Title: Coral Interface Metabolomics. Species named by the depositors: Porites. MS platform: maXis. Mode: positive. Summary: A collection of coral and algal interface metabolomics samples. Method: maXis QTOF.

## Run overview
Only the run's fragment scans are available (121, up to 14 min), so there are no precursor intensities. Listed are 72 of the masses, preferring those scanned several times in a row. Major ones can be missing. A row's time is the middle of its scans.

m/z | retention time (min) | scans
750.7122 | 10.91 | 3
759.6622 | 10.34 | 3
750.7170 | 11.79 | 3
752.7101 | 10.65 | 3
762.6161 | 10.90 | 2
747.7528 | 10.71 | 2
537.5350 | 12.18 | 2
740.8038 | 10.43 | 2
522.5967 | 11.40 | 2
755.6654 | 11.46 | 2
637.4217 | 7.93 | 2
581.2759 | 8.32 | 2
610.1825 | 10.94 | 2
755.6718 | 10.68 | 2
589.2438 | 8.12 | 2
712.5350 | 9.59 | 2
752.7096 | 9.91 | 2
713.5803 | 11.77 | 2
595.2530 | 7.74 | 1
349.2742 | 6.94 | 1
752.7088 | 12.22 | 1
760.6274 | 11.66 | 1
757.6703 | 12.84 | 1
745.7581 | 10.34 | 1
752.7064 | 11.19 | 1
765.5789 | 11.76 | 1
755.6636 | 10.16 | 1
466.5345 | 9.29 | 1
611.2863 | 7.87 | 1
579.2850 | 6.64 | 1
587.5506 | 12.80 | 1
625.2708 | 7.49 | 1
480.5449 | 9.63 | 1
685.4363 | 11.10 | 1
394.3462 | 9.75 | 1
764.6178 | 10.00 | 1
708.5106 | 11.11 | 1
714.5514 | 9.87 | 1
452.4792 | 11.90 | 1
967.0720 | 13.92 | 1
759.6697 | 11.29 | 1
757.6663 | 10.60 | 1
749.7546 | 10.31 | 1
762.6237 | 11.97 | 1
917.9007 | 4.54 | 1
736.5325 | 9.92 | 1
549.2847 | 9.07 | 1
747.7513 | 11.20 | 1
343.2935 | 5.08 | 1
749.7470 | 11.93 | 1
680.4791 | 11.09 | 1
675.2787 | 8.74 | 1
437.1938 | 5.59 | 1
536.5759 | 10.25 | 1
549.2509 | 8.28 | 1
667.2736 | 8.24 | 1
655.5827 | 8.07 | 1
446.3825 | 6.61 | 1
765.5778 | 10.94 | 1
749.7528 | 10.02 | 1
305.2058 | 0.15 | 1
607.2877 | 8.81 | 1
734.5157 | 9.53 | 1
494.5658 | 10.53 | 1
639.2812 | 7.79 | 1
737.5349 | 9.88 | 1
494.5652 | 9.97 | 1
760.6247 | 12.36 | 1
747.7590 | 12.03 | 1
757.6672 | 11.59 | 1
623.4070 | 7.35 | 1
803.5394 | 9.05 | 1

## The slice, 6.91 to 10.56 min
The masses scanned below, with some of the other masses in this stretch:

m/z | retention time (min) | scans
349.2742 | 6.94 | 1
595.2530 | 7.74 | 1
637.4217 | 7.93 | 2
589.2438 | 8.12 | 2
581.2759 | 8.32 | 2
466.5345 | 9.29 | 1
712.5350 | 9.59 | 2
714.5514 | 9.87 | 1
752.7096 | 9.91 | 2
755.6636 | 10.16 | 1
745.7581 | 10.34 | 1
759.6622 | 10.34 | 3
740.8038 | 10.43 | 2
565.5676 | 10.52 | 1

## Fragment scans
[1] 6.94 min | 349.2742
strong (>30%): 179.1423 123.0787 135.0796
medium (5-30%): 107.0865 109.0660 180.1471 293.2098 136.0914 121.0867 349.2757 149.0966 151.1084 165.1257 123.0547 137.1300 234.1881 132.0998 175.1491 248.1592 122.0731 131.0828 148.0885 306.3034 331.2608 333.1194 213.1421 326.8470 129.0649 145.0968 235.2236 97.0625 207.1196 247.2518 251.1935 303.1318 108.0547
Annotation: Tentative composition C22H37O3+.

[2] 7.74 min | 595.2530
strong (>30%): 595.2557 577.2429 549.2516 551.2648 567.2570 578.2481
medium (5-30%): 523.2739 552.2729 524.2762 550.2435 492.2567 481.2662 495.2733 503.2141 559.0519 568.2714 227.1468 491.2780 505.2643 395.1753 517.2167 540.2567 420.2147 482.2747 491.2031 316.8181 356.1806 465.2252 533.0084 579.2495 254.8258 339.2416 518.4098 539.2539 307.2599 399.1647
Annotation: Mass differences fit H2O to 577.2429, CO to 567.2570, CO2 to 551.2648. Formula candidates: C32H37F2N4O3S+, score 0.13.

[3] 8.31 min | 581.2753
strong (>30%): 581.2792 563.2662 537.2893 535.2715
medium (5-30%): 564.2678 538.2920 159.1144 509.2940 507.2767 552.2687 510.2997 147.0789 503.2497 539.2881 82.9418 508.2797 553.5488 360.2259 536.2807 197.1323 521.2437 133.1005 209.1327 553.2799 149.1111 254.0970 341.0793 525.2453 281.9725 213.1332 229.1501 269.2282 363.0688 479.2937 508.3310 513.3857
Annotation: Tentative composition C34H37N4O5+.

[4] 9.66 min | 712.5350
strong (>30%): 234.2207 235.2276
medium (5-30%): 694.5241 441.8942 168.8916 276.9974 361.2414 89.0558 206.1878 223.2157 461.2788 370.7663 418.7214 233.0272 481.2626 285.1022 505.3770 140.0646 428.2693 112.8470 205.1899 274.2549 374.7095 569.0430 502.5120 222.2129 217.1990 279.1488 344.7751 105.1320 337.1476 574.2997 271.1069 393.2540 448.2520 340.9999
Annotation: A weak lead: HexCer 34:3;O3, C40H73NO9, [M+H]+.

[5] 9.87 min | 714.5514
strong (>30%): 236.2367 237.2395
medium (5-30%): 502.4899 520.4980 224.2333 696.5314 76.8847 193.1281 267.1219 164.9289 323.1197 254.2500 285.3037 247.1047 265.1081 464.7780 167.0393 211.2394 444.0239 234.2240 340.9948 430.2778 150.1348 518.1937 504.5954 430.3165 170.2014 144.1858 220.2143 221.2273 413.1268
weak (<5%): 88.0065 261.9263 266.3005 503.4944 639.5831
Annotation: A weak lead: HexCer 34:2;O3, C40H75NO9, [M+H]+. Estimated probability 0.62.
Annotated peaks:
221.2273 C16H29+
236.2367 C16H30N+
265.1081 C14H17O5+
267.1219 C14H19O5+
430.2778 C22H40NO7+
430.3165 C23H44NO6+
520.4980 C38H64+•

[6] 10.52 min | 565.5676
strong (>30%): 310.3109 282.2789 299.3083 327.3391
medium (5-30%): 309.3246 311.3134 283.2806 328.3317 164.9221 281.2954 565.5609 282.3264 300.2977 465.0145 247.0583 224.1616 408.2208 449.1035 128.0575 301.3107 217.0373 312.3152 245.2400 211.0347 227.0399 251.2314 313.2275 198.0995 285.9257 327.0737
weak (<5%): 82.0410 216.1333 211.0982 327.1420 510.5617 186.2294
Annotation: [M+H]+ of C36H72N2O2; probably N-[2-(hexadecanoylamino)ethyl]octadecanamide, CCCCCCCCCCCCCCCCCC(=O)NCCNC(=O)CCCCCCCCCCCCCCC or a near isomer. Estimated probability 0.72. Likely class: Fatty Acyls. A better scan would help confirm this.
Annotated peaks:
281.2954 C18H37N2+
282.2789 C18H36NO+
310.3109 C20H40NO+
510.5617 C34H72NO+ (C2HNO lost)
565.5609 C36H73N2O2+ precursor

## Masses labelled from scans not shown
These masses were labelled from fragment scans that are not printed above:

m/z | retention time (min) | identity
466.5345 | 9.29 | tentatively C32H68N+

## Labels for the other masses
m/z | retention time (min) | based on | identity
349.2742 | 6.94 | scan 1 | tentatively C22H37O3+
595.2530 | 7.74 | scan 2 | unassigned
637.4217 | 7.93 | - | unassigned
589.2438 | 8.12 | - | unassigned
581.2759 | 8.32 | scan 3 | tentatively C34H37N4O5+
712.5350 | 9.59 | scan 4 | tentatively HexCer 34:3;O3, C40H73NO9 [M+H]+
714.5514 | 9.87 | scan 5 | tentatively HexCer 34:2;O3, C40H75NO9 [M+H]+
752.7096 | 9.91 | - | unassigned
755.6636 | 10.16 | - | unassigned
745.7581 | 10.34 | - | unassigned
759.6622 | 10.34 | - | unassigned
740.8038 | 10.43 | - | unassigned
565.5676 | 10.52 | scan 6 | likely N-[2-(hexadecanoylamino)ethyl]octadecanamide or an isomer, C36H72N2O2 [M+H]+, usually a lab contaminant